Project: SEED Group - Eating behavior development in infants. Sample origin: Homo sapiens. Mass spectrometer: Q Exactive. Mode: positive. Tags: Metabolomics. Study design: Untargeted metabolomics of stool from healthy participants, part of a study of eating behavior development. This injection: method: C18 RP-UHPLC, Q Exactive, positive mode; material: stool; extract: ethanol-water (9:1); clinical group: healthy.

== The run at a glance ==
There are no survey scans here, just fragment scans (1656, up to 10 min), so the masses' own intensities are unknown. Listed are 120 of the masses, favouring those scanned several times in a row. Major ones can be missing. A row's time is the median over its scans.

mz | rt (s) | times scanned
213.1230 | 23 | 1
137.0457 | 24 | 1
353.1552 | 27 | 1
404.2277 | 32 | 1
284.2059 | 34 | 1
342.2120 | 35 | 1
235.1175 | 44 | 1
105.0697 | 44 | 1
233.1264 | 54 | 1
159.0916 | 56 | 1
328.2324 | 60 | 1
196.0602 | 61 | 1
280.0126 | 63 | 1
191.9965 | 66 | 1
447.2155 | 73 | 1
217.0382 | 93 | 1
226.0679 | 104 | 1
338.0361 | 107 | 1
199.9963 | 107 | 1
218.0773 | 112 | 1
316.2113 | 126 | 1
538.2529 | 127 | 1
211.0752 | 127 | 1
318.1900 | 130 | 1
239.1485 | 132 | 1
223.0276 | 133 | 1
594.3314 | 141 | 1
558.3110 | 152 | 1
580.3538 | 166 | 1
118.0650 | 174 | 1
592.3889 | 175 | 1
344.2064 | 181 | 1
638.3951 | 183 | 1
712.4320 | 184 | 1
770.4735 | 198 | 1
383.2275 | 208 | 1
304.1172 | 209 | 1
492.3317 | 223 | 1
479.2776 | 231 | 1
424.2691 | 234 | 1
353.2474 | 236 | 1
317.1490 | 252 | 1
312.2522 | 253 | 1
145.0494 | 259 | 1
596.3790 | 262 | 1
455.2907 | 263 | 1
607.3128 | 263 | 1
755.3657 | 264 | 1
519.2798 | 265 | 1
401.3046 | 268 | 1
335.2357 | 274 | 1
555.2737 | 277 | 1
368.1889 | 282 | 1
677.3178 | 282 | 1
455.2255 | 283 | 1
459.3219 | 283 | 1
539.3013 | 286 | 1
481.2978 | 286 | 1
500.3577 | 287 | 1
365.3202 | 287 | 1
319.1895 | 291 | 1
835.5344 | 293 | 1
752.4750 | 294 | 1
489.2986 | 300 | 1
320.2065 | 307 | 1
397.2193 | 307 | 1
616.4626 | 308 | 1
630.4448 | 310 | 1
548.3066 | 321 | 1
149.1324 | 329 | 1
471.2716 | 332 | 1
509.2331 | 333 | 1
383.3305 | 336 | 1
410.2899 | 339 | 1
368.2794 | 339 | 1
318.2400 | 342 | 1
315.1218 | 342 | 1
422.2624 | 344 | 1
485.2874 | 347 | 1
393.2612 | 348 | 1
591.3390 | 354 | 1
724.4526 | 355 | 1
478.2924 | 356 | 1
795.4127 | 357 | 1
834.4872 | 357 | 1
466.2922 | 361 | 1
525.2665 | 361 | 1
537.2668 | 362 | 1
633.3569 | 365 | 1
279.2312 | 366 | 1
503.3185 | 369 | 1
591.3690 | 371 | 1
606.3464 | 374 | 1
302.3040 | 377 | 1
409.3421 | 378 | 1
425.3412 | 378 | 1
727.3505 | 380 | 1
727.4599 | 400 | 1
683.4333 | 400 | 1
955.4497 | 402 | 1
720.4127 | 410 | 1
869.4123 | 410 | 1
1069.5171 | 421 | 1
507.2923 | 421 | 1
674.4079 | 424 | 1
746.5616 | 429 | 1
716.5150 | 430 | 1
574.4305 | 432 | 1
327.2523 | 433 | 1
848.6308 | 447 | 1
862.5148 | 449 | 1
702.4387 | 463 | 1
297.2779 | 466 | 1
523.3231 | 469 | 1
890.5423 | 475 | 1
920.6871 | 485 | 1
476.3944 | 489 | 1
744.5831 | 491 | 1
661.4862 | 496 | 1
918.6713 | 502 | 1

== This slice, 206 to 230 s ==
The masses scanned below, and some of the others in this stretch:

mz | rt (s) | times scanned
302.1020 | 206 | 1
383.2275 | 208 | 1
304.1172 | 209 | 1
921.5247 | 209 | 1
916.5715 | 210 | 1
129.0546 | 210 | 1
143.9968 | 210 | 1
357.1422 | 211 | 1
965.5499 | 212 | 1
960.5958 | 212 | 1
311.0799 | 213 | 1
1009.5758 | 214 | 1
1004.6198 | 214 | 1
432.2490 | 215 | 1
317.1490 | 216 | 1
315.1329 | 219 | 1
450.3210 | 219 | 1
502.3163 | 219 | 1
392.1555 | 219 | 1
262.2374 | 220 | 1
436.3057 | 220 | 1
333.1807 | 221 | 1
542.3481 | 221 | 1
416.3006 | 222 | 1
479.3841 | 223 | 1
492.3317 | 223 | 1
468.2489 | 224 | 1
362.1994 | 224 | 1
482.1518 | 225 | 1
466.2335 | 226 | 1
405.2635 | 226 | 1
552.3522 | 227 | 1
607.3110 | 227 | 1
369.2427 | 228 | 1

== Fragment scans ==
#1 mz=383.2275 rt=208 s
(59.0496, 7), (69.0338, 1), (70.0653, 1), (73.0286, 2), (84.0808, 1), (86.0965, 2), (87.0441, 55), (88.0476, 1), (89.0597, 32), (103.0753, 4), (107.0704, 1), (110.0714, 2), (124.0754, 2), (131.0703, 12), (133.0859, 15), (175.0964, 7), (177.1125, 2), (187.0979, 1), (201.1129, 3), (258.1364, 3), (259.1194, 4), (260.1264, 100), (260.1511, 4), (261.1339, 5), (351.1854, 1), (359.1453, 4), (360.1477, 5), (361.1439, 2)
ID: Ion C17H35O9+, likely [M+H]+ of C17H34O9; structure open.
Peak formulas, by exact mass: m/z 59.0496 C3H7O+; m/z 87.0441 C4H7O2+; m/z 89.0597 C4H9O2+; m/z 103.0753 C5H11O2+; m/z 131.0703 C6H11O3+; m/z 175.0964 C8H15O4+

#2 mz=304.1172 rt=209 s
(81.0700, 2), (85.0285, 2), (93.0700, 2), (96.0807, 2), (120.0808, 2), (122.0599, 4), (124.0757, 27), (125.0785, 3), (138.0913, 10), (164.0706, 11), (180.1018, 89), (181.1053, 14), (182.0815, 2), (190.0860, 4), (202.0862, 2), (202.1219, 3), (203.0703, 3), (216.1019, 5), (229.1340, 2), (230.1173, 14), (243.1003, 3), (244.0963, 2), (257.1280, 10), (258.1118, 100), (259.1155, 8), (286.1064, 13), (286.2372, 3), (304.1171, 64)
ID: Composition C16H18NO5+; not identified further. This scan alone may not settle the call.
Peak formulas, by exact mass: m/z 124.0757 C7H10NO+; m/z 138.0913 C8H12NO+; m/z 164.0706 C9H10NO2+; m/z 180.1018 C10H14NO2+; m/z 216.1019 C13H14NO2+; m/z 230.1173 C14H16NO2+; m/z 258.1118 C15H16NO3+; m/z 286.1064 C16H16NO4+; m/z 304.1171 C16H18NO5+ precursor

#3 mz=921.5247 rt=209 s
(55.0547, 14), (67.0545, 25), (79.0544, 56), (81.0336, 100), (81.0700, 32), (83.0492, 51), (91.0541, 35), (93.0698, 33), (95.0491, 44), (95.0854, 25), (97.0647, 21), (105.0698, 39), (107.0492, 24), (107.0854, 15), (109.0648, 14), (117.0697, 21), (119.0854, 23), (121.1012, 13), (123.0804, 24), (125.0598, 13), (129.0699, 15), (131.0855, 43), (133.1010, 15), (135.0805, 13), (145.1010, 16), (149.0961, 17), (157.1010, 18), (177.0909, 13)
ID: [M+Na]+ of C40H82O21; best candidate, uncertain: OCCOCCOCCOCCOCCOCCOCCOCCOCCOCCOCCOCCOCCOCCOCCOCCOCCOCCOCCOCCO. This scan alone may not settle the call.
Chance of each structure for C40H82O21 [M+Na]+: OCCOCCOCCOCCOCCOCCOCCOCCOCCOCCOCCOCCOCCOCCOCCOCCOCCOCCOCCOCCO (0.60); other (0.40)
Peak formulas, by exact mass: m/z 55.0547 C4H7+; m/z 67.0545 C5H7+; m/z 79.0544 C6H7+; m/z 81.0336 C5H5O+; m/z 81.0700 C6H9+; m/z 83.0492 C5H7O+; m/z 91.0541 C7H7+; m/z 93.0698 C7H9+; m/z 95.0491 C6H7O+; m/z 95.0854 C7H11+; m/z 97.0647 C6H9O+; m/z 105.0698 C8H9+; m/z 107.0492 C7H7O+; m/z 107.0854 C8H11+; m/z 109.0648 C7H9O+; m/z 117.0697 C9H9+; m/z 119.0854 C9H11+; m/z 121.1012 C9H13+; m/z 123.0804 C8H11O+; m/z 125.0598 C7H9O2+; m/z 129.0699 C10H9+; m/z 131.0855 C10H11+; m/z 135.0805 C9H11O+; m/z 145.1010 C11H13+; m/z 149.0961 C10H13O+; m/z 157.1010 C12H13+; m/z 177.0909 C11H13O2+

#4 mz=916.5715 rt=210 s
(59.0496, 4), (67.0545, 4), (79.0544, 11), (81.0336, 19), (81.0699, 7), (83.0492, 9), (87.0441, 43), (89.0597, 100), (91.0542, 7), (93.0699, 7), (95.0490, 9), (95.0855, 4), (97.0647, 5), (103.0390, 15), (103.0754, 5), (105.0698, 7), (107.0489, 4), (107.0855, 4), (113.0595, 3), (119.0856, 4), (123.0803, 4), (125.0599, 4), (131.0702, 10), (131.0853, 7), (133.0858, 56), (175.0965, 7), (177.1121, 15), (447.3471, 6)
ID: Comes out with scan 3, and together they fit one molecule, C40H82O21, as [M+Na]+ there and [M+NH4]+ here. [M+NH4]+ of C40H82O21; best candidate, uncertain: OCCOCCOCCOCCOCCOCCOCCOCCOCCOCCOCCOCCOCCOCCOCCOCCOCCOCCOCCOCCO. This scan alone may not settle the call.
Chance of each structure for C40H82O21 [M+NH4]+: OCCOCCOCCOCCOCCOCCOCCOCCOCCOCCOCCOCCOCCOCCOCCOCCOCCOCCOCCOCCO (0.62); other (0.38)
Peak formulas, by exact mass: m/z 59.0496 C3H7O+; m/z 67.0545 C5H7+; m/z 79.0544 C6H7+; m/z 81.0336 C5H5O+; m/z 81.0699 C6H9+; m/z 83.0492 C5H7O+; m/z 87.0441 C4H7O2+; m/z 89.0597 C4H9O2+; m/z 91.0542 C7H7+; m/z 93.0699 C7H9+; m/z 95.0490 C6H7O+; m/z 95.0855 C7H11+; m/z 97.0647 C6H9O+; m/z 103.0390 C4H7O3+; m/z 103.0754 C5H11O2+; m/z 105.0698 C8H9+; m/z 123.0803 C8H11O+; m/z 131.0702 C6H11O3+; m/z 131.0853 C10H11+; m/z 175.0965 C8H15O4+; m/z 177.1121 C8H17O4+; m/z 447.3471 C28H47O4+

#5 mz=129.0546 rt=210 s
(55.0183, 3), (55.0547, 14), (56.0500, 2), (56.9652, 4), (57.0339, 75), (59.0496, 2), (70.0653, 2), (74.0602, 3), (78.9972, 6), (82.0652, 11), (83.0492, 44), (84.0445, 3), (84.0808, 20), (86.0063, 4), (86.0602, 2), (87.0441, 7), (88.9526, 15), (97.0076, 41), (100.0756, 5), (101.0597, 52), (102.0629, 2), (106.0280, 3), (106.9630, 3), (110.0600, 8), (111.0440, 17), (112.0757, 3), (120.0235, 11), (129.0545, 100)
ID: Losses from the precursor: H2O to 111.0440, CO to 101.0597, CH2O2 to 83.0492, C2H2O3 to 55.0547. Small ions: 111.0440 C6H7O2+, 101.0597 C5H9O2+, 87.0441 C4H7O2+, 83.0492 C5H7O+, 57.0339 C3H5O+, 55.0547 C4H7+.

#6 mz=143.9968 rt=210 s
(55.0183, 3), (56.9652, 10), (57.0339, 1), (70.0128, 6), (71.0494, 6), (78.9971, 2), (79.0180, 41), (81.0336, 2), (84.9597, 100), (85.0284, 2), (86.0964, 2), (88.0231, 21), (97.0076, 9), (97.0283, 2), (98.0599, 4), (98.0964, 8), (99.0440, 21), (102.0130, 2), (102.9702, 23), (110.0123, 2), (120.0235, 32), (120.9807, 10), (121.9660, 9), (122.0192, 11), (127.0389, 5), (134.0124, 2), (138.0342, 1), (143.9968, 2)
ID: Reads as inorganic or metal-containing ion. This scan alone may not settle the call.

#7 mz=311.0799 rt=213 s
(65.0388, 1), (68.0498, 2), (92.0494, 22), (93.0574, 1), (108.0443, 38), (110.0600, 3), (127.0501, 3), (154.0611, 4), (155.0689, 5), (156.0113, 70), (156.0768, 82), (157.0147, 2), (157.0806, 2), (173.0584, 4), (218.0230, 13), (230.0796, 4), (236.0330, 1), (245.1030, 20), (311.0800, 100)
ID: [M+H]+ of Sulfadimethoxine (C12H14N4O4S); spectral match. COc1cc(NS(=O)(=O)c2ccc(N)cc2)nc(OC)n1 Ambiguous: Sulfadoxine (COc1ncnc(NS(=O)(=O)c2ccc(N)cc2)c1OC) fits too. (Benzenoids / Benzene and substituted derivatives).
Peak formulas, by exact mass: m/z 65.0388 C5H5+; m/z 92.0494 C6H6N+; m/z 108.0443 C6H6NO+; m/z 110.0600 C6H8NO+; m/z 127.0501 C5H7N2O2+; m/z 154.0611 C6H8N3O2+; m/z 156.0113 C6H6NO2S+; m/z 156.0768 C6H10N3O2+; m/z 218.0230 C6H8N3O4S+; m/z 245.1030 C12H13N4O2+; m/z 311.0800 C12H15N4O4S+ precursor

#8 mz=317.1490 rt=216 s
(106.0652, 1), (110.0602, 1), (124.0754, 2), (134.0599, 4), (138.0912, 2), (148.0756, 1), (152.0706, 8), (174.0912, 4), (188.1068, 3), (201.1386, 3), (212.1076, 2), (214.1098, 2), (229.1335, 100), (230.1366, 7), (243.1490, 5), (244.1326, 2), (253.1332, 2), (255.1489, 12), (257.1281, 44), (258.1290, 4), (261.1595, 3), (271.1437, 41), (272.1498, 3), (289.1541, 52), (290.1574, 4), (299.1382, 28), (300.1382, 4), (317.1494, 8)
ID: Ion C17H21N2O4+, likely [M+H]+ of C17H20N2O4; structure open. Likely class: Tetrapyrroles and derivatives.
Chance of each structure for C17H20N2O4 [M+H]+: CCC1=C(C)C(=O)NC1=Cc1[nH]c(C=O)c(CCC(=O)O)c1C (in silico) (0.11); CCC1=C(C)C(=Cc2[nH]c(C=O)c(CCC(=O)O)c2C)NC1=O (in silico) (0.05); other (0.84)
Peak formulas, by exact mass: m/z 134.0599 C8H8NO+; m/z 152.0706 C8H10NO2+; m/z 229.1335 C14H17N2O+; m/z 243.1490 C15H19N2O+; m/z 255.1489 C16H19N2O+; m/z 257.1281 C15H17N2O2+; m/z 271.1437 C16H19N2O2+; m/z 289.1541 C16H21N2O3+; m/z 299.1382 C17H19N2O3+; m/z 317.1494 C17H21N2O4+ precursor

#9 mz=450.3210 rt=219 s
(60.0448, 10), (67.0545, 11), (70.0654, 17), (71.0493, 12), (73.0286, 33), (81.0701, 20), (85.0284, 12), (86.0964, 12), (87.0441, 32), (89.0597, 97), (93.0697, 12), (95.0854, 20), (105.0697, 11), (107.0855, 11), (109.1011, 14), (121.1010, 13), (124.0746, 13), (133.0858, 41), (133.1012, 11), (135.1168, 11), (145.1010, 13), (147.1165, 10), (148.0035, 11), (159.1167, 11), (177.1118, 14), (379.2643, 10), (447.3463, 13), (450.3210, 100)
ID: Composition C26H44NO5+; not identified further.
Peak formulas, by exact mass: m/z 60.0448 C2H6NO+; m/z 67.0545 C5H7+; m/z 70.0654 C4H8N+; m/z 71.0493 C4H7O+; m/z 73.0286 C3H5O2+; m/z 81.0701 C6H9+; m/z 85.0284 C4H5O2+; m/z 86.0964 C5H12N+; m/z 87.0441 C4H7O2+; m/z 93.0697 C7H9+; m/z 95.0854 C7H11+; m/z 105.0697 C8H9+; m/z 107.0855 C8H11+; m/z 109.1011 C8H13+; m/z 121.1010 C9H13+; m/z 135.1168 C10H15+; m/z 145.1010 C11H13+; m/z 147.1165 C11H15+; m/z 159.1167 C12H15+; m/z 379.2643 C26H35O2+; m/z 450.3210 C26H44NO5+ precursor

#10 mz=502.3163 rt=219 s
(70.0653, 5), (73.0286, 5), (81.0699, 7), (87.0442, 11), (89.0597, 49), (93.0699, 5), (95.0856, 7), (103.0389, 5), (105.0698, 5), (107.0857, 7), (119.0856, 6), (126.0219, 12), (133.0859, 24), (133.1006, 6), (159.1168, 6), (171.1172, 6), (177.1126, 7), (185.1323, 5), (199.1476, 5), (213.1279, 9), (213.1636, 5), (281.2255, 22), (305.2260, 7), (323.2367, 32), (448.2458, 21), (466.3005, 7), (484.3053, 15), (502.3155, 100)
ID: Best ion formula, uncertain: C29H44NO6+.
Peak formulas, by exact mass: m/z 70.0653 C4H8N+; m/z 73.0286 C3H5O2+; m/z 81.0699 C6H9+; m/z 87.0442 C4H7O2+; m/z 93.0699 C7H9+; m/z 95.0856 C7H11+; m/z 103.0389 C4H7O3+; m/z 105.0698 C8H9+; m/z 107.0857 C8H11+; m/z 119.0856 C9H11+; m/z 159.1168 C12H15+; m/z 171.1172 C13H15+; m/z 185.1323 C14H17+; m/z 199.1476 C15H19+; m/z 213.1279 C15H17O+; m/z 213.1636 C16H21+; m/z 281.2255 C21H29+; m/z 305.2260 C23H29+; m/z 323.2367 C23H31O+; m/z 484.3053 C29H42NO5+; m/z 502.3155 C29H44NO6+ precursor

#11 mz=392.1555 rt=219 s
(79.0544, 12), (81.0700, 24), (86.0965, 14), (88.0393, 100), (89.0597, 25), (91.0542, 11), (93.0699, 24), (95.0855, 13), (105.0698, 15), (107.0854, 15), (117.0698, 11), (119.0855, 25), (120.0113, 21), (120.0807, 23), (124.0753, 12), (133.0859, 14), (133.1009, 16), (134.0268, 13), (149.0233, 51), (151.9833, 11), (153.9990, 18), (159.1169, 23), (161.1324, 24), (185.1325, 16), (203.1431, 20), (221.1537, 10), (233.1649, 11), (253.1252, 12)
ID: Small ions: 161.1324 C12H17+, 159.1169 C12H15+, 120.0807 C8H10N+, 119.0855 C9H11+, 117.0698 C9H9+, 107.0854 C8H11+, 105.0698 C8H9+, 95.0855 C7H11+, 93.0699 C7H9+, 91.0542 C7H7+, 89.0597 C4H9O2+, 88.0393 C3H6NO2+, 86.0965 C5H12N+, 81.0700 C6H9+, 79.0544 C6H7+. Possible markers: 120.0807 (phenylalanine immonium), 89.0597 (polyethylene glycol unit). Formula candidates: C17H30NO5S2+ 0.12.

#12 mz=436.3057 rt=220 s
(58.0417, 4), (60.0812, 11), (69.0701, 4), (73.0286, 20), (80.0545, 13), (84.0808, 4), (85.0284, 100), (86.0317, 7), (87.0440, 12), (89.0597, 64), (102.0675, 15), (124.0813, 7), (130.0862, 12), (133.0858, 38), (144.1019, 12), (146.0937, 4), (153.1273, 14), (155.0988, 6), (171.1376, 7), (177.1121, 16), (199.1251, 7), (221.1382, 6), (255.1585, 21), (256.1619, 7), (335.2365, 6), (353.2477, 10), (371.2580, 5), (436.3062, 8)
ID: [M+H]+ of CAR 18:4;O, C25H41NO5 (rule-based lipid annotation). Only the carbons, unsaturation and extra oxygens of the chain are known.
Peak formulas, by exact mass: m/z 60.0812 C3H10N+; m/z 69.0701 C5H9+; m/z 73.0286 C3H5O2+; m/z 85.0284 C4H5O2+; m/z 87.0440 C4H7O2+; m/z 130.0862 C6H12NO2+; m/z 144.1019 C7H14NO2+; m/z 153.1273 C10H17O+; m/z 171.1376 C10H19O2+; m/z 255.1585 C14H23O4+; m/z 335.2365 C24H31O+; m/z 353.2477 C24H33O2+; m/z 371.2580 C24H35O3+; m/z 436.3062 C25H42NO5+ precursor

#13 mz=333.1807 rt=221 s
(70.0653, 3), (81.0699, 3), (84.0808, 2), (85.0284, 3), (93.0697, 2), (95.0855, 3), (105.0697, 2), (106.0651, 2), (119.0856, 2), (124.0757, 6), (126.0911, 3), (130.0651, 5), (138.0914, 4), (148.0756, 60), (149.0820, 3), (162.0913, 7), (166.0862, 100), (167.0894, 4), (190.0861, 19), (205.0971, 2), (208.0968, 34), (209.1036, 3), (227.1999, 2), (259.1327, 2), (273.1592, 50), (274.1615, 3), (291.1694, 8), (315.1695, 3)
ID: Ion C18H25N2O4+, likely [M+H]+ of C18H24N2O4; structure open.
Peak formulas, by exact mass: m/z 124.0757 C7H10NO+; m/z 130.0651 C9H8N+; m/z 148.0756 C9H10NO+; m/z 162.0913 C10H12NO+; m/z 166.0862 C9H12NO2+; m/z 190.0861 C11H12NO2+; m/z 208.0968 C11H14NO3+; m/z 273.1592 C16H21N2O2+; m/z 291.1694 C16H23N2O3+

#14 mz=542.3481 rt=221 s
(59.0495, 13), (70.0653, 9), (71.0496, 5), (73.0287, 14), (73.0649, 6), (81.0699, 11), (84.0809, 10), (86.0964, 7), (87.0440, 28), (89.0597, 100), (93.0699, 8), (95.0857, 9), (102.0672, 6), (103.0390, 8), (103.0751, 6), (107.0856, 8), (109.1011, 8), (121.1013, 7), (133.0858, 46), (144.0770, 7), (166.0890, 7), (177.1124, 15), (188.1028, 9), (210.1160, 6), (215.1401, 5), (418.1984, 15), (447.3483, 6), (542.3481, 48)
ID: Small ions: 121.1013 C9H13+, 109.1011 C8H13+, 107.0856 C8H11+, 103.0751 C5H11O2+, 103.0390 C4H7O3+, 95.0857 C7H11+, 93.0699 C7H9+, 89.0597 C4H9O2+, 87.0440 C4H7O2+, 86.0964 C5H12N+, 84.0809 C5H10N+, 81.0699 C6H9+, 73.0649 C4H9O+, 73.0287 C3H5O2+, 71.0496 C4H7O+, 70.0653 C4H8N+, 59.0495 C3H7O+. Possible markers: 89.0597 (polyethylene glycol unit). Formula candidates: C29H52NO6S+ 0.12.

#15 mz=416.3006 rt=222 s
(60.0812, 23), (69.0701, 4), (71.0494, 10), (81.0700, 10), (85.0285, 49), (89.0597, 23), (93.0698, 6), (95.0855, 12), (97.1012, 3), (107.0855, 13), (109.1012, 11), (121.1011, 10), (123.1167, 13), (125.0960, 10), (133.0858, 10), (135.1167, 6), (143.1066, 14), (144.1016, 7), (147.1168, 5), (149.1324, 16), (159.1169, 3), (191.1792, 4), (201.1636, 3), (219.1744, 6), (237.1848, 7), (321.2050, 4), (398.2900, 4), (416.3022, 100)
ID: CAR 15:1;O2, C22H41NO6, [M+H]+; acylcarnitine by its class-specific fragments.
Peak formulas, by exact mass: m/z 60.0812 C3H10N+; m/z 69.0701 C5H9+; m/z 71.0494 C4H7O+; m/z 81.0700 C6H9+; m/z 85.0285 C4H5O2+; m/z 93.0698 C7H9+; m/z 95.0855 C7H11+; m/z 97.1012 C7H13+; m/z 107.0855 C8H11+; m/z 109.1012 C8H13+; m/z 121.1011 C9H13+; m/z 123.1167 C9H15+; m/z 125.0960 C8H13O+; m/z 135.1167 C10H15+; m/z 143.1066 C8H15O2+; m/z 144.1016 C7H14NO2+; m/z 147.1168 C11H15+; m/z 149.1324 C11H17+; m/z 159.1169 C12H15+; m/z 191.1792 C14H23+; m/z 201.1636 C15H21+; m/z 219.1744 C15H23O+; m/z 237.1848 C15H25O2+; m/z 321.2050 C19H29O4+; m/z 398.2900 C22H40NO5+; m/z 416.3022 C22H42NO6+ precursor

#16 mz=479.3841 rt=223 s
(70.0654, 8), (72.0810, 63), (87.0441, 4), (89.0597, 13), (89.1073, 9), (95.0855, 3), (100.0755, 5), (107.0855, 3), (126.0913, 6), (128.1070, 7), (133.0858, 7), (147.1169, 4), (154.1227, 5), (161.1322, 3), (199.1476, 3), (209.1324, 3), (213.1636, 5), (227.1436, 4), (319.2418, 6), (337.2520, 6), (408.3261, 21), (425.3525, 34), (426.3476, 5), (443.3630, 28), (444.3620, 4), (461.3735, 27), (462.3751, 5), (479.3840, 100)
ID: Formula C28H50N2O4, ion [M+H]+. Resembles Putrescine-CA (CC(CCC(=O)NCCCCN)C1CCC2C3C(O)CC4CC(O)CCC4(C)C3CC(O)C12C) but not peak for peak; possibly an isomer.
Peak formulas, by exact mass: m/z 72.0810 C4H10N+; m/z 89.1073 C4H13N2+; m/z 95.0855 C7H11+; m/z 100.0755 C5H10NO+; m/z 107.0855 C8H11+; m/z 126.0913 C7H12NO+; m/z 128.1070 C7H14NO+; m/z 147.1169 C11H15+; m/z 154.1227 C9H16NO+; m/z 161.1322 C12H17+; m/z 199.1476 C15H19+; m/z 209.1324 C16H17+; m/z 213.1636 C16H21+; m/z 227.1436 C16H19O+; m/z 408.3261 C28H42NO+; m/z 425.3525 C28H45N2O+; m/z 443.3630 C28H47N2O2+; m/z 461.3735 C28H49N2O3+; m/z 479.3840 C28H51N2O4+ precursor

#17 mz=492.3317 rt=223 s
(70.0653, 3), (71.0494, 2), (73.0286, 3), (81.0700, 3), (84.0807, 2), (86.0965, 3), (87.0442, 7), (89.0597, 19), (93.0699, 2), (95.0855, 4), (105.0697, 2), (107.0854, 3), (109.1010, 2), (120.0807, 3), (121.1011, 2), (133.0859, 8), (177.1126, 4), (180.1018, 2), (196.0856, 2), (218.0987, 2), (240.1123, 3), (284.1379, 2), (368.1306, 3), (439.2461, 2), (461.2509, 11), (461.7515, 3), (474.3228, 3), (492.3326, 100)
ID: Best ion formula, uncertain: C28H46NO6+.
Peak formulas, by exact mass: m/z 70.0653 C4H8N+; m/z 71.0494 C4H7O+; m/z 73.0286 C3H5O2+; m/z 81.0700 C6H9+; m/z 84.0807 C5H10N+; m/z 86.0965 C5H12N+; m/z 87.0442 C4H7O2+; m/z 93.0699 C7H9+; m/z 95.0855 C7H11+; m/z 105.0697 C8H9+; m/z 107.0854 C8H11+; m/z 109.1010 C8H13+; m/z 120.0807 C8H10N+; m/z 121.1011 C9H13+; m/z 180.1018 C10H14NO2+; m/z 474.3228 C28H44NO5+; m/z 492.3326 C28H46NO6+ precursor

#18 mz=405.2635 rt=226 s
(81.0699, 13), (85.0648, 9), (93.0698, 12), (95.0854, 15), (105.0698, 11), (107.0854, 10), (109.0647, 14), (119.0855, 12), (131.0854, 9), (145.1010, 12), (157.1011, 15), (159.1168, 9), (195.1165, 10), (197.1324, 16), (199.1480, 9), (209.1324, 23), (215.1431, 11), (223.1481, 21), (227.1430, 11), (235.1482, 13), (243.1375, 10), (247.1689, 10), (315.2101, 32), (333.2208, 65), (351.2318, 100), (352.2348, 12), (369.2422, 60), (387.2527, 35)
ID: Ion C24H37O5+, likely [M+H]+ of C24H36O5; structure open. Likely class: Steroids and steroid derivatives.
Chance of each structure for C24H36O5 [M+H]+: 12alpha-hydroxy-3,7-diketocholanic acid, CC(CCC(=O)O)C1CCC2C3C(=O)CC4CC(=O)CCC4(C)C3CC(O)C12C (0.15); 3alpha,12alpha-Dihydroxy-6-oxo-5beta-chol-7-en-24-oic Acid, CC(CCC(=O)O)C1CCC2C3=CC(=O)C4CC(O)CCC4(C)C3CC(O)C21C (0.09); 6,7-diketolithocholic acid, CC(CCC(=O)O)C1CCC2C3C(=O)C(=O)C4CC(O)CCC4(C)C3CCC12C (0.04); 3alpha-Hydroxy-1,7-dioxo-5beta-cholan-24-oic Acid, CC(CCC(=O)O)C1CCC2C3C(=O)CC4CC(O)CC(=O)C4(C)C3CCC12C (0.04); 2beta,3beta-Dihydroxy-6-oxo-5alpha-chol-7-en-24-oic acid, CC(CCC(=O)O)C1CCC2C3=CC(=O)C4CC(O)C(O)CC4(C)C3CCC21C (0.03); other (0.65)
Peak formulas, by exact mass: m/z 81.0699 C6H9+; m/z 85.0648 C5H9O+; m/z 93.0698 C7H9+; m/z 95.0854 C7H11+; m/z 105.0698 C8H9+; m/z 107.0854 C8H11+; m/z 109.0647 C7H9O+; m/z 119.0855 C9H11+; m/z 131.0854 C10H11+; m/z 145.1010 C11H13+; m/z 157.1011 C12H13+; m/z 159.1168 C12H15+; m/z 195.1165 C15H15+; m/z 197.1324 C15H17+; m/z 199.1480 C15H19+; m/z 209.1324 C16H17+; m/z 215.1431 C15H19O+; m/z 227.1430 C16H19O+; m/z 243.1375 C16H19O2+; m/z 247.1689 C16H23O2+; m/z 315.2101 C24H27+; m/z 333.2208 C24H29O+; m/z 351.2318 C24H31O2+; m/z 369.2422 C24H33O3+; m/z 387.2527 C24H35O4+

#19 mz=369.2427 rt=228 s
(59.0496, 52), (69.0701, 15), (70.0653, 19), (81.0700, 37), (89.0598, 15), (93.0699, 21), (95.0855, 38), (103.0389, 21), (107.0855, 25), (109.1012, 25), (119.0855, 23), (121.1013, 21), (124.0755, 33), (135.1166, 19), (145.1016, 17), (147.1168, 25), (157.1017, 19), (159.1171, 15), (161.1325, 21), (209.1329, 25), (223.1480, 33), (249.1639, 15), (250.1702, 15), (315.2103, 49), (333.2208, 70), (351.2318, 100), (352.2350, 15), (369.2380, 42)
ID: Comes out with scan 18, and together they fit one molecule, C24H36O5, as [M+H]+ there and [M+H-2H2O]+ here. So this ion is probably C24H33O3+.
Peak formulas, by exact mass: m/z 59.0496 C3H7O+; m/z 69.0701 C5H9+; m/z 81.0700 C6H9+; m/z 93.0699 C7H9+; m/z 95.0855 C7H11+; m/z 103.0389 C4H7O3+; m/z 107.0855 C8H11+; m/z 109.1012 C8H13+; m/z 119.0855 C9H11+; m/z 121.1013 C9H13+; m/z 135.1166 C10H15+; m/z 145.1016 C11H13+; m/z 147.1168 C11H15+; m/z 157.1017 C12H13+; m/z 159.1171 C12H15+; m/z 161.1325 C12H17+; m/z 209.1329 C16H17+; m/z 223.1480 C17H19+; m/z 249.1639 C19H21+; m/z 315.2103 C24H27+; m/z 333.2208 C24H29O+; m/z 351.2318 C24H31O2+; m/z 369.2380 C24H33O3+ precursor

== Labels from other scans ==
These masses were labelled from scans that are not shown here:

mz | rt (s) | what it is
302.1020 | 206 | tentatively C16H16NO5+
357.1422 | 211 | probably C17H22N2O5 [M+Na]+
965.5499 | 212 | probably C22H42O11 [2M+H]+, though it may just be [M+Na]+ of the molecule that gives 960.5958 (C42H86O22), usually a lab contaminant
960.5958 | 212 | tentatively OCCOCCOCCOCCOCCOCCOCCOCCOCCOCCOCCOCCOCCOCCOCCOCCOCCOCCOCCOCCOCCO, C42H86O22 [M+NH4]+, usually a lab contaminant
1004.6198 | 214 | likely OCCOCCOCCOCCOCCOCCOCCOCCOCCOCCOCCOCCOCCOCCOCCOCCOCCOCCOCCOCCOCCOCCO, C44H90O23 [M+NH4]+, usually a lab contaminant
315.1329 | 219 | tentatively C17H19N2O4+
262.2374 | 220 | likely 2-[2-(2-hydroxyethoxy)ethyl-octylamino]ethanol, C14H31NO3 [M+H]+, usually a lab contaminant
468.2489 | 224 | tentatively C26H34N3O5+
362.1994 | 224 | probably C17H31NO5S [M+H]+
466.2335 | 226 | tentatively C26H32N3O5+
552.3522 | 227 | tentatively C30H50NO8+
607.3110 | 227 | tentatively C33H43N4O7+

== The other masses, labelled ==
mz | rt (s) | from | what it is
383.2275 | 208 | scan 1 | probably C17H34O9 [M+H]+
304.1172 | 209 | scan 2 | probably C16H18NO5+
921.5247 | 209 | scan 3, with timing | probably [M+Na]+ of the molecule that gives 916.5715 (C40H82O21), usually a lab contaminant
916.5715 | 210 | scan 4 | tentatively OCCOCCOCCOCCOCCOCCOCCOCCOCCOCCOCCOCCOCCOCCOCCOCCOCCOCCOCCOCCO, C40H82O21 [M+NH4]+, usually a lab contaminant
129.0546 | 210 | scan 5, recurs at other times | no label (perhaps background, or a peak's tail)
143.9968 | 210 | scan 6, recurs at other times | probably an inorganic or metal-containing ion (perhaps background, or a peak's tail)
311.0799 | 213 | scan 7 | putatively Sulfadimethoxine or an isomer, C12H14N4O4S [M+H]+, often an added standard
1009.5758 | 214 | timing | probably [M+Na]+ of the molecule that gives 1004.6198 (C44H90O23), usually a lab contaminant
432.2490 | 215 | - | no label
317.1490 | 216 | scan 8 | probably C17H20N2O4 [M+H]+
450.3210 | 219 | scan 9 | C26H44NO5+
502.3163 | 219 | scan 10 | tentatively C29H44NO6+
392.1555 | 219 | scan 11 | no label
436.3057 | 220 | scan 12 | CAR 18:4;O, C25H41NO5 [M+H]+
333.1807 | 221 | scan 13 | probably C18H24N2O4 [M+H]+
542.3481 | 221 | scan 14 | no label
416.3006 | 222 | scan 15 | CAR 15:1;O2, C22H41NO6 [M+H]+
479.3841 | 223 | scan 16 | tentatively Putrescine-CA or an isomer, C28H50N2O4 [M+H]+
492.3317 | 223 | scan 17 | tentatively C28H46NO6+
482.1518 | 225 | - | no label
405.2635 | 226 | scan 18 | probably C24H36O5 [M+H]+
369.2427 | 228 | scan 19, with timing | probably [M+H-2H2O]+ of the molecule that gives 405.2635 (C24H36O5)

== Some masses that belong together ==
- At 210 s, 2 masses probably come from one molecule, tentatively OCCOCCOCCOCCOCCOCCOCCOCCOCCOCCOCCOCCOCCOCCOCCOCCOCCOCCOCCOCCO (C40H82O21), usually a lab contaminant: 916.5715 [M+NH4]+ and 921.5247 [M+Na]+.
- At 214 s, 2 masses probably come from one molecule, likely OCCOCCOCCOCCOCCOCCOCCOCCOCCOCCOCCOCCOCCOCCOCCOCCOCCOCCOCCOCCOCCOCCO (C44H90O23), usually a lab contaminant: 1004.6198 [M+NH4]+ and 1009.5758 [M+Na]+.
- At 226 s, 2 masses probably come from one molecule, C24H36O5: 405.2635 [M+H]+ and 369.2427 [M+H-2H2O]+.